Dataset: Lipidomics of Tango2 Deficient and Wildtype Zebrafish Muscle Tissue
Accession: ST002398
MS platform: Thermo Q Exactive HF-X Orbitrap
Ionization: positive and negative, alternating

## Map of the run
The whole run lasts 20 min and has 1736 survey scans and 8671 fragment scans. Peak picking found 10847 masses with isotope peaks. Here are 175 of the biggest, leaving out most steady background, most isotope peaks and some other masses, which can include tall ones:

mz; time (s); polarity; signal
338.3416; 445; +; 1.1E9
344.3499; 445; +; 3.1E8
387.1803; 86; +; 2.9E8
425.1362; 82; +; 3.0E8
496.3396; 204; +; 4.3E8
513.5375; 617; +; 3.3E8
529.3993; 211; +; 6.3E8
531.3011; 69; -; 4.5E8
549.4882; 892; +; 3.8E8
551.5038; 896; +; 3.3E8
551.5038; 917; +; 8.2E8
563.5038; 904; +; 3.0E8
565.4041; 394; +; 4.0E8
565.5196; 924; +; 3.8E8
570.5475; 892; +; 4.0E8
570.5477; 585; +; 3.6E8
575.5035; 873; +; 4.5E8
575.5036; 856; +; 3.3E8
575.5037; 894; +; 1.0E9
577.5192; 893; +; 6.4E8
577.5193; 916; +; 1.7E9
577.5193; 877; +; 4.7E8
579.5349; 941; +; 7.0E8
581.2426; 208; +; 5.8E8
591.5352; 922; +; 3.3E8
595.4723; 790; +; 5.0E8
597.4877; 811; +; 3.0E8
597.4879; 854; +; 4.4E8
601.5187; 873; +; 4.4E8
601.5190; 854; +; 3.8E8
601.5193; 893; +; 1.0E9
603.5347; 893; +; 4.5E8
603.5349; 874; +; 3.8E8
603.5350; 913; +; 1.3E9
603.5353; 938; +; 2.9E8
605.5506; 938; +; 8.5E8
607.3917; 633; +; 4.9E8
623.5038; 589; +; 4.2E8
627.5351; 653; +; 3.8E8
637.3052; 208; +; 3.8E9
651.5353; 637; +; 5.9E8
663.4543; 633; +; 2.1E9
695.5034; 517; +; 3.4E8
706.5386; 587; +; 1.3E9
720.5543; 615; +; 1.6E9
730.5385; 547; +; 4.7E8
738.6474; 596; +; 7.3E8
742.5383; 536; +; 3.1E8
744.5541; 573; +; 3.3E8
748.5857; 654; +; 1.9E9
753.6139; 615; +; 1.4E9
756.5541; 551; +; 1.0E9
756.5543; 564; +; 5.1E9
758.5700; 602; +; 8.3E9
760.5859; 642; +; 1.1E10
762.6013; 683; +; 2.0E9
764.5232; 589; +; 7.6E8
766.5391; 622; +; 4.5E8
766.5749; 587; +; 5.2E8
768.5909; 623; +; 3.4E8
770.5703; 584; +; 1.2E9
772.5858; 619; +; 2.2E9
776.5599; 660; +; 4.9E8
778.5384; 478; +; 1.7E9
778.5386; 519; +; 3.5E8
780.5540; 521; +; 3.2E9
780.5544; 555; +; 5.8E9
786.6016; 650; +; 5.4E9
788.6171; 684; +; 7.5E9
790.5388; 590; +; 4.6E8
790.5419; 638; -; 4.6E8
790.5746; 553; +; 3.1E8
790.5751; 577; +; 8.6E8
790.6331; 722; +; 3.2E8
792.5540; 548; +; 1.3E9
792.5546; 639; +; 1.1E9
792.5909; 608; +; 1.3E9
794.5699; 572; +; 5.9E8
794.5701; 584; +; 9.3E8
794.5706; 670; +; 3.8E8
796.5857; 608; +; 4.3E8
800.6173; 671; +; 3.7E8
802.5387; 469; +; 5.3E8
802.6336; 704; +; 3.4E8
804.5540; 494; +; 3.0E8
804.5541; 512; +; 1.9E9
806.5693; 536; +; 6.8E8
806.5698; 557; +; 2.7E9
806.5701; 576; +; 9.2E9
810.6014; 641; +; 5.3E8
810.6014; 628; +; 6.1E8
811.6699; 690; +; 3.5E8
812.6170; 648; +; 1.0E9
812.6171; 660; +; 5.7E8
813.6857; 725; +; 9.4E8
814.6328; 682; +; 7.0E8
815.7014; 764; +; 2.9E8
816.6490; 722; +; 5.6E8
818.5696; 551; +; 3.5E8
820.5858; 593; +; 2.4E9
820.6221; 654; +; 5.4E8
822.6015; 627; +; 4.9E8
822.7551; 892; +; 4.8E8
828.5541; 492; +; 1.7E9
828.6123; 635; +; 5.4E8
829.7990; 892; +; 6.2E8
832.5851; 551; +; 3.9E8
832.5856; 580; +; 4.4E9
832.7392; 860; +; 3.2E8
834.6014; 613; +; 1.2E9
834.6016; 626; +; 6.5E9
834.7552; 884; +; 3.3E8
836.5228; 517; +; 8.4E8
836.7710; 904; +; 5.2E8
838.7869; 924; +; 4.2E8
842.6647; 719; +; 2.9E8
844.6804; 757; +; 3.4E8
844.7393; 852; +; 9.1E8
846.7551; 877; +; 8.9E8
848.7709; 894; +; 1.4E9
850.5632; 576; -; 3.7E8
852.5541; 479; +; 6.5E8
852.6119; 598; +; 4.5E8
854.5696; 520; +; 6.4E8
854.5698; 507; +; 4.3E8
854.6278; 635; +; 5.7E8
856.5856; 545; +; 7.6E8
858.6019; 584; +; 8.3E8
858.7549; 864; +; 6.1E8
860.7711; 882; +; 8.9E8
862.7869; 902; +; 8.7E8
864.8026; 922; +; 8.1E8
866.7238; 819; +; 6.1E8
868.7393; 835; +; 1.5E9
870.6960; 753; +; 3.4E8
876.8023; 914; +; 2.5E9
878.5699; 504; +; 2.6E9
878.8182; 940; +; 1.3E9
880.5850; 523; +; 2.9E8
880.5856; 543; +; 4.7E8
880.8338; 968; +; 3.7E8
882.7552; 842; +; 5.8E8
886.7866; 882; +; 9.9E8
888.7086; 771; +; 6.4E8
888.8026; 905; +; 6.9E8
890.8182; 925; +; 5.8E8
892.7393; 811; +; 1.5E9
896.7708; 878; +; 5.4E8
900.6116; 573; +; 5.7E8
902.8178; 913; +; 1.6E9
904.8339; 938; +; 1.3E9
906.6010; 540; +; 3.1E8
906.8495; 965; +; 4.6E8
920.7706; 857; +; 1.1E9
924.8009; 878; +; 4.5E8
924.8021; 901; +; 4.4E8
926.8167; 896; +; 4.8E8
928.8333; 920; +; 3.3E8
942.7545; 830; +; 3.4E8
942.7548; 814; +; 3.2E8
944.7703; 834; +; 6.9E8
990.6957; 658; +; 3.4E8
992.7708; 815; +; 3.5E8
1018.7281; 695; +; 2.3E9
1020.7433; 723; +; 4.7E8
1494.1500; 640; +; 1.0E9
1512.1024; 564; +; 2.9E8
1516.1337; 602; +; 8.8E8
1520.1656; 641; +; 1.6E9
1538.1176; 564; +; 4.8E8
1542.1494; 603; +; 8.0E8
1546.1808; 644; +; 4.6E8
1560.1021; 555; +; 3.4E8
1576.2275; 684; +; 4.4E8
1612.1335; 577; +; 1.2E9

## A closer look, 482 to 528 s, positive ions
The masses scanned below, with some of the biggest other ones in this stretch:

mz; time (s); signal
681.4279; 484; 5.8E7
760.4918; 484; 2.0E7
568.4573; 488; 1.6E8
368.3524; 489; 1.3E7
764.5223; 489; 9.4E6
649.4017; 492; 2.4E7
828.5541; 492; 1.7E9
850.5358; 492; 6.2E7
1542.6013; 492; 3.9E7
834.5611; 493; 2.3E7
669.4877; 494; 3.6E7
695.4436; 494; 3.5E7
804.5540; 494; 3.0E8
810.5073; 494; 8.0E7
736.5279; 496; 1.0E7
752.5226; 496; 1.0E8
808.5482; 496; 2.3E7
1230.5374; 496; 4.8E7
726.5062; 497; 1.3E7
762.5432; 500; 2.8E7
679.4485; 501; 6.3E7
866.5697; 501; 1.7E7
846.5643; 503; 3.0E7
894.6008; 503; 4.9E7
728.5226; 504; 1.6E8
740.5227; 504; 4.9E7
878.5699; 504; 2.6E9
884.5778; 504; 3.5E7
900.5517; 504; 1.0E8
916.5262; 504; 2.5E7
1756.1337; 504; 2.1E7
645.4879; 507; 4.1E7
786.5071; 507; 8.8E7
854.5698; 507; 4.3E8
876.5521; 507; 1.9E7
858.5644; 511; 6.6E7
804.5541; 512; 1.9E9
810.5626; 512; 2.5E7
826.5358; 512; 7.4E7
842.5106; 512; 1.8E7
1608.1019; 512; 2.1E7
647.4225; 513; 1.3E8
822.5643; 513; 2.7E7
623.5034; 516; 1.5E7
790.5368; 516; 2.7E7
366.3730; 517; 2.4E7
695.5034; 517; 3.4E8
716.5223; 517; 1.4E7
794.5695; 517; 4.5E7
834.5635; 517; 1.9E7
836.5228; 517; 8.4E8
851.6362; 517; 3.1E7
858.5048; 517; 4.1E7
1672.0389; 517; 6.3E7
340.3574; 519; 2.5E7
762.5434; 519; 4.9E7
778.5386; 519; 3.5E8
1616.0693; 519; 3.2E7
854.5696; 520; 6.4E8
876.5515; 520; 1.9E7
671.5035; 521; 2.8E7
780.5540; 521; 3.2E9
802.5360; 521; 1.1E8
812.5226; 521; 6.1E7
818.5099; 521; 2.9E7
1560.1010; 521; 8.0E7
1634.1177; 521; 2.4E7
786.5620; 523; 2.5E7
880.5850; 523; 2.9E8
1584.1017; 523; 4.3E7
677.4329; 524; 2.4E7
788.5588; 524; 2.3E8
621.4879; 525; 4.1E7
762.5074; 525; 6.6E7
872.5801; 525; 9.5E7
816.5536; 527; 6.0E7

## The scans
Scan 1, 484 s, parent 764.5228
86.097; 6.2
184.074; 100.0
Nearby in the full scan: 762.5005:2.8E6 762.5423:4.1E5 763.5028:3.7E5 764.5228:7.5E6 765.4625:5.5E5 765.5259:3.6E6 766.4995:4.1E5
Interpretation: Ion formula C43H75NO8P+; adduct and structure open. Class: Glycerophospholipids.
Peak formulas, by exact mass: 86.097 = C5H12N+; 184.074 = C5H15NO4P+

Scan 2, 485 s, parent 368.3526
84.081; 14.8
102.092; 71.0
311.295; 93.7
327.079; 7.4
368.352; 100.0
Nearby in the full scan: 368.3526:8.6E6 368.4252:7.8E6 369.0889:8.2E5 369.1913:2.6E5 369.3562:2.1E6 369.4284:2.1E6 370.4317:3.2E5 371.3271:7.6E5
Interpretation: Ion formula probably C23H46NO2+.
Peak formulas, by exact mass: 84.081 = C5H10N+; 102.092 = C5H12NO+; 311.295 = C20H39O2+ loss of C3H7N; 368.352 = C23H46NO2+ (precursor)

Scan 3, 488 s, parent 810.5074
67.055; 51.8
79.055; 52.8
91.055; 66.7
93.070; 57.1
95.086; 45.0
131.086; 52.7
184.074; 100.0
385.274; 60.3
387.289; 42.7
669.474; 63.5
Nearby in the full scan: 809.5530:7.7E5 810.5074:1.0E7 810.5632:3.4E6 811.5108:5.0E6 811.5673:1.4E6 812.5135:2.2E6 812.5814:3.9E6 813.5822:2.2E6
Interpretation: Ion formula C47H73NO8P+; adduct and structure open. Class: Glycerophospholipids.
Peak formulas, by exact mass: 67.055 = C5H7+; 79.055 = C6H7+; 91.055 = C7H7+; 93.070 = C7H9+; 95.086 = C7H11+; 131.086 = C10H11+; 184.074 = C5H15NO4P+

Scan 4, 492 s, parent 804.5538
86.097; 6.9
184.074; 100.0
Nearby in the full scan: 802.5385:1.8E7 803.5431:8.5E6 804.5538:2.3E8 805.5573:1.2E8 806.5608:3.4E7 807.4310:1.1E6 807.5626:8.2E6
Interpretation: Ion C46H79NO8P+, likely [M+H]+ of C46H78NO8P; structure open. Class: Glycerophospholipids.
Peak formulas, by exact mass: 86.097 = C5H12N+; 184.074 = C5H15NO4P+

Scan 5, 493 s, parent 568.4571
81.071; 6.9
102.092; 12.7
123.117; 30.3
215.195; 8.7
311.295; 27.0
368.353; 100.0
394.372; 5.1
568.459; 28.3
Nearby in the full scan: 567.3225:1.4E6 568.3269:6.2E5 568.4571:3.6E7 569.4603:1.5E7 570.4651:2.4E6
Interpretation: Ion C33H62NO6+, likely [M+H]+ of C33H61NO6; structure open. Class: Fatty Acyls.
Chance of each structure for C33H61NO6 [M+H]+: CCCCCCCCCCCCCCCCCC(=O)OCCN1C(C)(C)CC(OC(=O)CCC(=O)O)CC1(C)C (in silico), p=22%; something else, p=78%
Peak formulas, by exact mass: 81.071 = C6H9+; 102.092 = C5H12NO+; 123.117 = C9H15+; 311.295 = C20H39O2+; 368.353 = C23H46NO2+; 568.459 = C33H62NO6+ (precursor)

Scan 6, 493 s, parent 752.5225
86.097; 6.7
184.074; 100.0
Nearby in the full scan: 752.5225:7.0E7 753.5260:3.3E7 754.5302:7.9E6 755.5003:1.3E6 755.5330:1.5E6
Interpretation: PC 34:5, C42H74NO8P, [M+H]+; phosphatidylcholine by its class-specific fragments.
Peak formulas, by exact mass: 86.097 = C5H12N+; 184.074 = C5H15NO4P+

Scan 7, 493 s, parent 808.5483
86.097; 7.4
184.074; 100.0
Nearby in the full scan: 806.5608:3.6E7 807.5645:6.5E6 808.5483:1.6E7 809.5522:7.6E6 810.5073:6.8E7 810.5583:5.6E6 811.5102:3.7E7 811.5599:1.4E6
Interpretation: Ion formula probably C45H79NO9P+.
Peak formulas, by exact mass: 86.097 = C5H12N+; 184.074 = C5H15NO4P+

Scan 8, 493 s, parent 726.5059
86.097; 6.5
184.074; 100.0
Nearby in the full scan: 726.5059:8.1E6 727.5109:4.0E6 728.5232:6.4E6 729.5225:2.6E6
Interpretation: Ion C40H73NO8P+, likely [M+H]+ of C40H72NO8P; structure open. Class: Glycerophospholipids.
Peak formulas, by exact mass: 86.097 = C5H12N+; 184.074 = C5H15NO4P+

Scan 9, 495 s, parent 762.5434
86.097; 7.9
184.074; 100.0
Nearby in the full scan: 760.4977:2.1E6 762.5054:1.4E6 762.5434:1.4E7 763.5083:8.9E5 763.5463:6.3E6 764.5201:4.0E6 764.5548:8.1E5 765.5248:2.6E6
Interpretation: [M+H]+ of PC O-36:7, C44H76NO7P (rule-based lipid annotation). Sum composition; the individual chains are not resolved.
Peak formulas, by exact mass: 86.097 = C5H12N+; 184.074 = C5H15NO4P+

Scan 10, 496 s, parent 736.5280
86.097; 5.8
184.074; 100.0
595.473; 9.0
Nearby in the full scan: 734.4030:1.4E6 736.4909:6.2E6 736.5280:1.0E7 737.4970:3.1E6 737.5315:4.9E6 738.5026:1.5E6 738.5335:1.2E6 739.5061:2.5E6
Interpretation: Level 3: PC O-34:6 | C42H74NO7P | [M+H]+. Sum composition; the individual chains are not resolved.
Peak formulas, by exact mass: 86.097 = C5H12N+; 184.074 = C5H15NO4P+

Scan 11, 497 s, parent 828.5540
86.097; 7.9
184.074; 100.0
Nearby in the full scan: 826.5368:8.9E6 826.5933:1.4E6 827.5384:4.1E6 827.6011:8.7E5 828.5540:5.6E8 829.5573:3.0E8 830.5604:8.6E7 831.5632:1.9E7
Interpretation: Level 3: PC 40:9 | C48H78NO8P | [M+H]+.
Peak formulas, by exact mass: 86.097 = C5H12N+; 184.074 = C5H15NO4P+

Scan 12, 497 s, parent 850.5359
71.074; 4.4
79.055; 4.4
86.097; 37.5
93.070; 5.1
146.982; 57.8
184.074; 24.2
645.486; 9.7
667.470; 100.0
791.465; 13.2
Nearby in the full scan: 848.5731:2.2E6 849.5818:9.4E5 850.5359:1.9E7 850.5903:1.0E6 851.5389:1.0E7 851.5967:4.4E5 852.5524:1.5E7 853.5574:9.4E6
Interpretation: Comes out with scan 11, and the two masses fit one molecule, C48H78NO8P, as [M+H]+ there and [M+Na]+ here. So this ion is probably C48H78NNaO8P+.
Peak formulas, by exact mass: 79.055 = C6H7+; 86.097 = C5H12N+; 93.070 = C7H9+; 146.982 = C2H5NaO4P+; 791.465 = C45H69NaO8P+ loss of C3H9N

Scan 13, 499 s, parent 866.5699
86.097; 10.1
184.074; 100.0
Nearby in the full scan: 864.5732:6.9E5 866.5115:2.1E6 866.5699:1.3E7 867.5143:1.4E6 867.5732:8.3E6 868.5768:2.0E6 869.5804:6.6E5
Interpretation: The ion is best explained as C51H81NO8P+.
Peak formulas, by exact mass: 86.097 = C5H12N+; 184.074 = C5H15NO4P+

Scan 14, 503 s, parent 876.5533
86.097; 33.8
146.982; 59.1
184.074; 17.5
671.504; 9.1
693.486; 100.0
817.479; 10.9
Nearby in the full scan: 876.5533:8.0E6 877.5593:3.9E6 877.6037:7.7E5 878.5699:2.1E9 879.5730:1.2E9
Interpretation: Probably PC 42:10, C50H80NO8P, as [M+Na]+.
Peak formulas, by exact mass: 86.097 = C5H12N+; 146.982 = C2H5NaO4P+; 817.479 = C47H71NaO8P+ loss of C3H9N

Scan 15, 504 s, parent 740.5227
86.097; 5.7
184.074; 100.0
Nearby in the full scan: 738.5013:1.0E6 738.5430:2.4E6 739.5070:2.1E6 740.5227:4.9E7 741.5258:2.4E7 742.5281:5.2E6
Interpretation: Ion formula C41H75NO8P+; adduct and structure open. Class: Glycerophospholipids.
Peak formulas, by exact mass: 86.097 = C5H12N+; 184.074 = C5H15NO4P+

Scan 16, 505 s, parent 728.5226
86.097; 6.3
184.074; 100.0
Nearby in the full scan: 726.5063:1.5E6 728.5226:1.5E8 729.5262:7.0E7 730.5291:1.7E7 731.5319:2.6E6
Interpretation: Lipid PC 32:3 (C40H74NO8P, [M+H]+); chains and positions are not fixed.
Peak formulas, by exact mass: 86.097 = C5H12N+; 184.074 = C5H15NO4P+

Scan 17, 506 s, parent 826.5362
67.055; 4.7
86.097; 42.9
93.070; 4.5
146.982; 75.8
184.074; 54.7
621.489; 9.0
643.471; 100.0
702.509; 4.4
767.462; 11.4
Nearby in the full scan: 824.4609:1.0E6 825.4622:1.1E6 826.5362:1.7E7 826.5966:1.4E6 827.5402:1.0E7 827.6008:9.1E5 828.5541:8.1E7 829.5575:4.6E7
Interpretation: Ion C46H78NNaO8P+, likely [M+Na]+ of C46H78NO8P; structure open. Class: Glycerophospholipids.
Peak formulas, by exact mass: 67.055 = C5H7+; 86.097 = C5H12N+; 93.070 = C7H9+; 146.982 = C2H5NaO4P+; 767.462 = C43H69NaO8P+ loss of C3H9N

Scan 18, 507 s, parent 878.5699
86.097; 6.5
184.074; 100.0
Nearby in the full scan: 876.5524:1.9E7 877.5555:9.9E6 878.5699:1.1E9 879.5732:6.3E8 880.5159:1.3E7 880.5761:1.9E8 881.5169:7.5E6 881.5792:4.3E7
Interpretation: Probably PC 44:12, C52H80NO8P, as [M+H]+.
Peak formulas, by exact mass: 86.097 = C5H12N+; 184.074 = C5H15NO4P+

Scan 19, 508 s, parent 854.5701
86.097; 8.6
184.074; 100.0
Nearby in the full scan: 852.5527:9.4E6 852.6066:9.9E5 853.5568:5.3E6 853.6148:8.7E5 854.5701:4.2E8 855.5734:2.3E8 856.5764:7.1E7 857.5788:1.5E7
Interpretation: Appears at about the same time as scan 14, and together they fit one molecule, C50H80NO8P, as [M+Na]+ there and [M+H]+ here. Lipid PC 42:10 (C50H80NO8P, [M+H]+); chains and positions are not fixed.
Peak formulas, by exact mass: 86.097 = C5H12N+; 184.074 = C5H15NO4P+

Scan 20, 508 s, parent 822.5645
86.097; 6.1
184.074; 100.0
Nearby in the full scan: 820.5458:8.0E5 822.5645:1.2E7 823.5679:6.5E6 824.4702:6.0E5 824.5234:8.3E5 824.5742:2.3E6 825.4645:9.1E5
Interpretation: Ion C46H81NO9P+, likely [M+H]+ of C46H80NO9P; structure open. Class: Glycerophospholipids.
Peak formulas, by exact mass: 86.097 = C5H12N+; 184.074 = C5H15NO4P+

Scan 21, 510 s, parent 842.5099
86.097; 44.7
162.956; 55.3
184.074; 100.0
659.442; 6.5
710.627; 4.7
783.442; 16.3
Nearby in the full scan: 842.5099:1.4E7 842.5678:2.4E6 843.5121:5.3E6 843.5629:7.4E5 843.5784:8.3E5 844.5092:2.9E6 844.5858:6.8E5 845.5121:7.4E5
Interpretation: Comes out with scan 17, and together they fit one molecule, C46H78NO8P, as [M+Na]+ there and [M+K]+ here. Probably PC 38:7, C46H78NO8P, as [M+K]+. Another ion of the same compound would help confirm this.
Peak formulas, by exact mass: 86.097 = C5H12N+; 162.956 = C2H5KO4P+; 783.442 = C43H69KO8P+ loss of C3H9N

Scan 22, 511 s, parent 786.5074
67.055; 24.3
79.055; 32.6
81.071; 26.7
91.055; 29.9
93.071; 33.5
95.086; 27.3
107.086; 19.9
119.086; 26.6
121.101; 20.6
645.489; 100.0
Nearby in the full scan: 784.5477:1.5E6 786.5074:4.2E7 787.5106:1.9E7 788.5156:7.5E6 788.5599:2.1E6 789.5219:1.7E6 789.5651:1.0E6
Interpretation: Ion formula C45H73NO8P+; adduct and structure open. Class: Glycerophospholipids.
Peak formulas, by exact mass: 67.055 = C5H7+; 79.055 = C6H7+; 81.071 = C6H9+; 91.055 = C7H7+; 93.071 = C7H9+; 95.086 = C7H11+; 107.086 = C8H11+; 119.086 = C9H11+; 121.101 = C9H13+; 645.489 = C43H65O4+ loss of C2H8NO4P

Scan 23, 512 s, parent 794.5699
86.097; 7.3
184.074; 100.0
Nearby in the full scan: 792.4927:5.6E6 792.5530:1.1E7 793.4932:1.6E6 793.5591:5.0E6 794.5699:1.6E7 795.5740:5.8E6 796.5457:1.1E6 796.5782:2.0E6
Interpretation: Ion formula C45H81NO8P+; adduct and structure open. Class: Glycerophospholipids.
Peak formulas, by exact mass: 86.097 = C5H12N+; 184.074 = C5H15NO4P+

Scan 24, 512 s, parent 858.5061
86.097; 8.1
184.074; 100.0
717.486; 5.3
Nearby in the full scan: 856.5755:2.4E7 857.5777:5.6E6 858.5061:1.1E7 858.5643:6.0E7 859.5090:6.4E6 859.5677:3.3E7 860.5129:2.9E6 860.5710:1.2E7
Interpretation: Ion formula C49H74NNaO8P+; adduct and structure open. Class: Glycerophospholipids. Another ion of the same compound would help confirm this.
Peak formulas, by exact mass: 86.097 = C5H12N+

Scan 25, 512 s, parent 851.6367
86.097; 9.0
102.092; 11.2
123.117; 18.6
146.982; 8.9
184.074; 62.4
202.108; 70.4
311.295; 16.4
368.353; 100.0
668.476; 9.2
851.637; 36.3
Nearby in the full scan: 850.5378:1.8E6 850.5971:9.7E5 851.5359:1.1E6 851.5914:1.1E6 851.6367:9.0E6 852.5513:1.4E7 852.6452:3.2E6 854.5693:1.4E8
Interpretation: By mass alone: 123.117 C9H15+, 102.092 C5H12NO+, 86.097 C5H12N+.

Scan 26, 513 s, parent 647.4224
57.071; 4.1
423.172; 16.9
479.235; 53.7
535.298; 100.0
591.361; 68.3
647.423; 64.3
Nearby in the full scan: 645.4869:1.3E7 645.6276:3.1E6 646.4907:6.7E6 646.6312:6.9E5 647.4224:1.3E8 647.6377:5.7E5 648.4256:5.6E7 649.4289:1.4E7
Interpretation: Candidate ion formulas, none certain: C43H55N2O3+, score 0.20. Neutral losses: C4H8 to 591.361.

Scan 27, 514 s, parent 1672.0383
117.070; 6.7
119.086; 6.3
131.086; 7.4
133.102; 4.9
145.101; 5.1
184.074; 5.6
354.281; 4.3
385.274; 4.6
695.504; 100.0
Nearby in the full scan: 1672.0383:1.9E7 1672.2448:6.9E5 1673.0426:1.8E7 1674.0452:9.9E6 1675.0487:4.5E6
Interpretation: Ion formula C98H149N2O16P2+; adduct and structure open. Another ion of the same compound would help confirm this. Some main peaks are unassigned, so the spectrum may be mixed.

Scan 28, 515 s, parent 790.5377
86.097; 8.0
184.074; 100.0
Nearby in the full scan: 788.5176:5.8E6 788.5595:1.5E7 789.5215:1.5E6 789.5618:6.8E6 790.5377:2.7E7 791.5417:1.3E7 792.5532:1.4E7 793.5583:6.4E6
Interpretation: Ion formula C45H77NO8P+; adduct and structure open. Class: Glycerophospholipids.
Peak formulas, by exact mass: 86.097 = C5H12N+; 184.074 = C5H15NO4P+

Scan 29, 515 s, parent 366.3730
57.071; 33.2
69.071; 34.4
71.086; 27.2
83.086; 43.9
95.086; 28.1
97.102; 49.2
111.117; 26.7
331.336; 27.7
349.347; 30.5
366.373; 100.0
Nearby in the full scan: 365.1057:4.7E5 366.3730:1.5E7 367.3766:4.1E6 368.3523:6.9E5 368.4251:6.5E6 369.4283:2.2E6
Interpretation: Ion C24H48NO+, likely [M+H]+ of C24H47NO; structure open. Class: Fatty Acyls.
Peak formulas, by exact mass: 57.071 = C4H9+; 69.071 = C5H9+; 71.086 = C5H11+; 83.086 = C6H11+; 95.086 = C7H11+; 97.102 = C7H13+; 111.117 = C8H15+; 331.336 = C24H43+ loss of H2O + NH3; 349.347 = C24H45O+ loss of NH3; 366.373 = C24H48NO+ (precursor)

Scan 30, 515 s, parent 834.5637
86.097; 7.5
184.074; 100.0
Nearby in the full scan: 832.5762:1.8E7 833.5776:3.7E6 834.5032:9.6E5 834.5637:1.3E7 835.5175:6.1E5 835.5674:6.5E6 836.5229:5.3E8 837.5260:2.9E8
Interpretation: Ion formula probably C47H81NO9P+.
Peak formulas, by exact mass: 86.097 = C5H12N+; 184.074 = C5H15NO4P+

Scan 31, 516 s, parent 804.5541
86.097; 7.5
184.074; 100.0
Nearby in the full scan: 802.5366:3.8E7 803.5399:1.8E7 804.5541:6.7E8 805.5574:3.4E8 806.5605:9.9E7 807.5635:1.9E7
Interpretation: Appears at about the same time as scan 21, and together they fit one molecule, C46H78NO8P, as [M+K]+ there and [M+H]+ here. phosphatidylcholine; PC 38:7; C46H78NO8P; [M+H]+. Only the total of carbons and double bonds is known.
Peak formulas, by exact mass: 86.097 = C5H12N+; 184.074 = C5H15NO4P+

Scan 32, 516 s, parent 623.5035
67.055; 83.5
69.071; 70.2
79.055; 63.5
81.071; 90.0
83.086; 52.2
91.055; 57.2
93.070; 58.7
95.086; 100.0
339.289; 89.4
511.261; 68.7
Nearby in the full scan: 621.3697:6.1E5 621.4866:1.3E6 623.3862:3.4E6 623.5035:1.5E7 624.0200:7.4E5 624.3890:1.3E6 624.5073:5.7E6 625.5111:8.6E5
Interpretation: Ion formula probably C41H67O4+.
Peak formulas, by exact mass: 67.055 = C5H7+; 69.071 = C5H9+; 79.055 = C6H7+; 81.071 = C6H9+; 83.086 = C6H11+; 91.055 = C7H7+; 93.070 = C7H9+; 95.086 = C7H11+; 339.289 = C21H39O3+

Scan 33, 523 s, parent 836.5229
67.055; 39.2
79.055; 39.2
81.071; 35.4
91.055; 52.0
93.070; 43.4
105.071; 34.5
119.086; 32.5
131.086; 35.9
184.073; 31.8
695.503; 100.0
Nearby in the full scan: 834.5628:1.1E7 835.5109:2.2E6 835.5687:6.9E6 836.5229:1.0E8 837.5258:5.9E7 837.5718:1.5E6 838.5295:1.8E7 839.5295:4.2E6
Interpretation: Ion formula C49H75NO8P+; adduct and structure open. Class: Glycerophospholipids.
Peak formulas, by exact mass: 67.055 = C5H7+; 79.055 = C6H7+; 81.071 = C6H9+; 91.055 = C7H7+; 93.070 = C7H9+; 105.071 = C8H9+; 119.086 = C9H11+; 131.086 = C10H11+; 184.073 = C5H15NO4P+

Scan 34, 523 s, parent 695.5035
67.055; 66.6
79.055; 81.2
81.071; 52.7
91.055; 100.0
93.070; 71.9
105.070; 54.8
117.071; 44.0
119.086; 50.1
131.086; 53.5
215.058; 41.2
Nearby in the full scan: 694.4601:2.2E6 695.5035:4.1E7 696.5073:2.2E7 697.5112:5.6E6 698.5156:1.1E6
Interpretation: Candidate ion formulas, none certain: C47H67O4+, score 0.58. If right, neutral C47H66O4, [M+H]+. If C47H67O4+: assigned product ions: 131.086 C10H11+, 119.086 C9H11+, 117.071 C9H9+, 105.070 C8H9+, 93.070 C7H9+, 91.055 C7H7+, 81.071 C6H9+, 79.055 C6H7+, 67.055 C5H7+.

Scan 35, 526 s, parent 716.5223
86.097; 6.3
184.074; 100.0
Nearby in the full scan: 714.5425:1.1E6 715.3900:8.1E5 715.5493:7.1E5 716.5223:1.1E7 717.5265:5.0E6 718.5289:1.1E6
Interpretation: Ion formula C39H75NO8P+; adduct and structure open. Class: Glycerophospholipids.
Peak formulas, by exact mass: 86.097 = C5H12N+; 184.074 = C5H15NO4P+

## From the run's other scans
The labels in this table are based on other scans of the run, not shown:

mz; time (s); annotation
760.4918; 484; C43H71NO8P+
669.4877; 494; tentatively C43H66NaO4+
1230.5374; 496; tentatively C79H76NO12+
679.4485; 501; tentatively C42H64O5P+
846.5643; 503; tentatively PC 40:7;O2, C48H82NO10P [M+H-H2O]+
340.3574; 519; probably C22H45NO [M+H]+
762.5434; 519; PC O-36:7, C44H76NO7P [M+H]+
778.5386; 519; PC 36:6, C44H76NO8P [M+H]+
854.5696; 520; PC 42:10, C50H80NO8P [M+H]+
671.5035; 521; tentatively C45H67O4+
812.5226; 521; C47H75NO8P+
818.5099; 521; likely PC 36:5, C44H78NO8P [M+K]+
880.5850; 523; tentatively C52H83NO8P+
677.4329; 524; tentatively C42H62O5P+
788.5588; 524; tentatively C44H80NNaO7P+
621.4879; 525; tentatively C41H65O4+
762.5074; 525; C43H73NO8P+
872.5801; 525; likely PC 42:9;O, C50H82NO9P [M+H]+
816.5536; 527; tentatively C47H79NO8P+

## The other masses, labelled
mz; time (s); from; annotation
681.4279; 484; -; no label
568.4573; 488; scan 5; probably C33H61NO6 [M+H]+
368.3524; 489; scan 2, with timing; C23H46NO2+, probably an in-source fragment of the molecule that gives 568.4573 (C33H61NO6)
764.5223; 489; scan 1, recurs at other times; C43H75NO8P+ (perhaps background, or a peak's tail)
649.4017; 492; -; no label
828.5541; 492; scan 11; PC 40:9, C48H78NO8P [M+H]+
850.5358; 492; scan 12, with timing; probably [M+Na]+ of the molecule that gives 828.5541 (PC 40:9)
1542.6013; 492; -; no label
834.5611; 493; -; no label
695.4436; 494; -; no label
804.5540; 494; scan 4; probably C46H78NO8P [M+H]+
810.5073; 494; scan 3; C47H73NO8P+
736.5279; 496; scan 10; PC O-34:6, C42H74NO7P [M+H]+
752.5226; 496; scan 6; PC 34:5, C42H74NO8P [M+H]+
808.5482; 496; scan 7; tentatively C45H79NO9P+
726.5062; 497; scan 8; probably C40H72NO8P [M+H]+
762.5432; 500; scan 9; PC O-36:7, C44H76NO7P [M+H]+
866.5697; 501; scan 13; C51H81NO8P+
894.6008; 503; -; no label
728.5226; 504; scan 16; PC 32:3, C40H74NO8P [M+H]+
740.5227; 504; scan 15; C41H75NO8P+
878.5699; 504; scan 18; likely PC 44:12, C52H80NO8P [M+H]+
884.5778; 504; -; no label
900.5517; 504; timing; probably [M+Na]+ of the molecule that gives 878.5699 (likely PC 44:12)
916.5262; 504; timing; probably [M+K]+ of the molecule that gives 878.5699 (likely PC 44:12)
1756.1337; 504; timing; probably [2M+H]+ of the molecule that gives 878.5699 (likely PC 44:12)
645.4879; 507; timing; probably an in-source fragment of the molecule that gives 786.5071 (C45H73NO8P+)
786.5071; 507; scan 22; C45H73NO8P+
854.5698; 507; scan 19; PC 42:10, C50H80NO8P [M+H]+
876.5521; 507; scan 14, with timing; probably [M+Na]+ of the molecule that gives 854.5698 (PC 42:10)
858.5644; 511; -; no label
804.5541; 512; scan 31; PC 38:7, C46H78NO8P [M+H]+
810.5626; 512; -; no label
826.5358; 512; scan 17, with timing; probably [M+Na]+ of the molecule that gives 804.5541 (PC 38:7)
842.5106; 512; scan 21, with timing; probably [M+K]+ of the molecule that gives 804.5541 (PC 38:7)
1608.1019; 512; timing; probably [2M+H]+ of the molecule that gives 804.5541 (PC 38:7)
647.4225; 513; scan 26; no label
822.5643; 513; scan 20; probably C46H80NO9P [M+H]+
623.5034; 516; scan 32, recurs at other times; tentatively C41H67O4+ (perhaps background, or a peak's tail)
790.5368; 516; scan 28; C45H77NO8P+
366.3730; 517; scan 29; probably C24H47NO [M+H]+
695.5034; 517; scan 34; no label
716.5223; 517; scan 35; C39H75NO8P+
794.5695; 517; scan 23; C45H81NO8P+
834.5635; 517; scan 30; tentatively C47H81NO9P+
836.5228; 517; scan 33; C49H75NO8P+, which with 858.5048 and 1672.0389 fits [M+H]+ of C49H74NO8P
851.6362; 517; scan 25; no label
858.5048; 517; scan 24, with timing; probably [M+Na]+ of the molecule that gives 836.5228 (C49H74NO8P)
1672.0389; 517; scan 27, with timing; probably [2M+H]+ of the molecule that gives 836.5228 (C49H74NO8P)
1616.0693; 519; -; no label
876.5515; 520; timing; probably [M+Na]+ of the molecule that gives 854.5696 (PC 42:10)
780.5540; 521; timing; probably [M+H]+ of the molecule that gives 818.5099 (likely PC 36:5)
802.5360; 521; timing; probably [M+Na]+ of the molecule that gives 818.5099 (likely PC 36:5)
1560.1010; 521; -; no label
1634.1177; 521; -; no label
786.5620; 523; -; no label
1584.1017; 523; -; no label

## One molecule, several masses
- At 488 s, 2 masses probably come from one molecule, C33H61NO6: 568.4573 [M+H]+ and 368.3524 fragment.
- At 492 s, 2 masses probably come from one molecule, PC 40:9 (C48H78NO8P): 828.5541 [M+H]+ and 850.5358 [M+Na]+.
- At 504 s, 4 masses probably come from one molecule, likely PC 44:12 (C52H80NO8P): 878.5699 [M+H]+, 900.5517 [M+Na]+, 916.5262 [M+K]+ and 1756.1337 [2M+H]+.
- At 507 s, 2 masses probably come from one molecule, PC 42:10 (C50H80NO8P): 854.5698 [M+H]+ and 876.5521 [M+Na]+.
- At 512 s, 4 masses probably come from one molecule, PC 38:7 (C46H78NO8P): 804.5541 [M+H]+, 826.5358 [M+Na]+, 842.5106 [M+K]+ and 1608.1019 [2M+H]+.
- At 517 s, 3 masses probably come from one molecule, C49H74NO8P: 836.5228 [M+H]+, 858.5048 [M+Na]+ and 1672.0389 [2M+H]+.
- At 520 s, 2 masses probably come from one molecule, PC 42:10 (C50H80NO8P): 854.5696 [M+H]+ and 876.5515 [M+Na]+.
- At 521 s, 3 masses probably come from one molecule, likely PC 36:5 (C44H78NO8P): 818.5099 [M+K]+, 780.5540 [M+H]+ and 802.5360 [M+Na]+.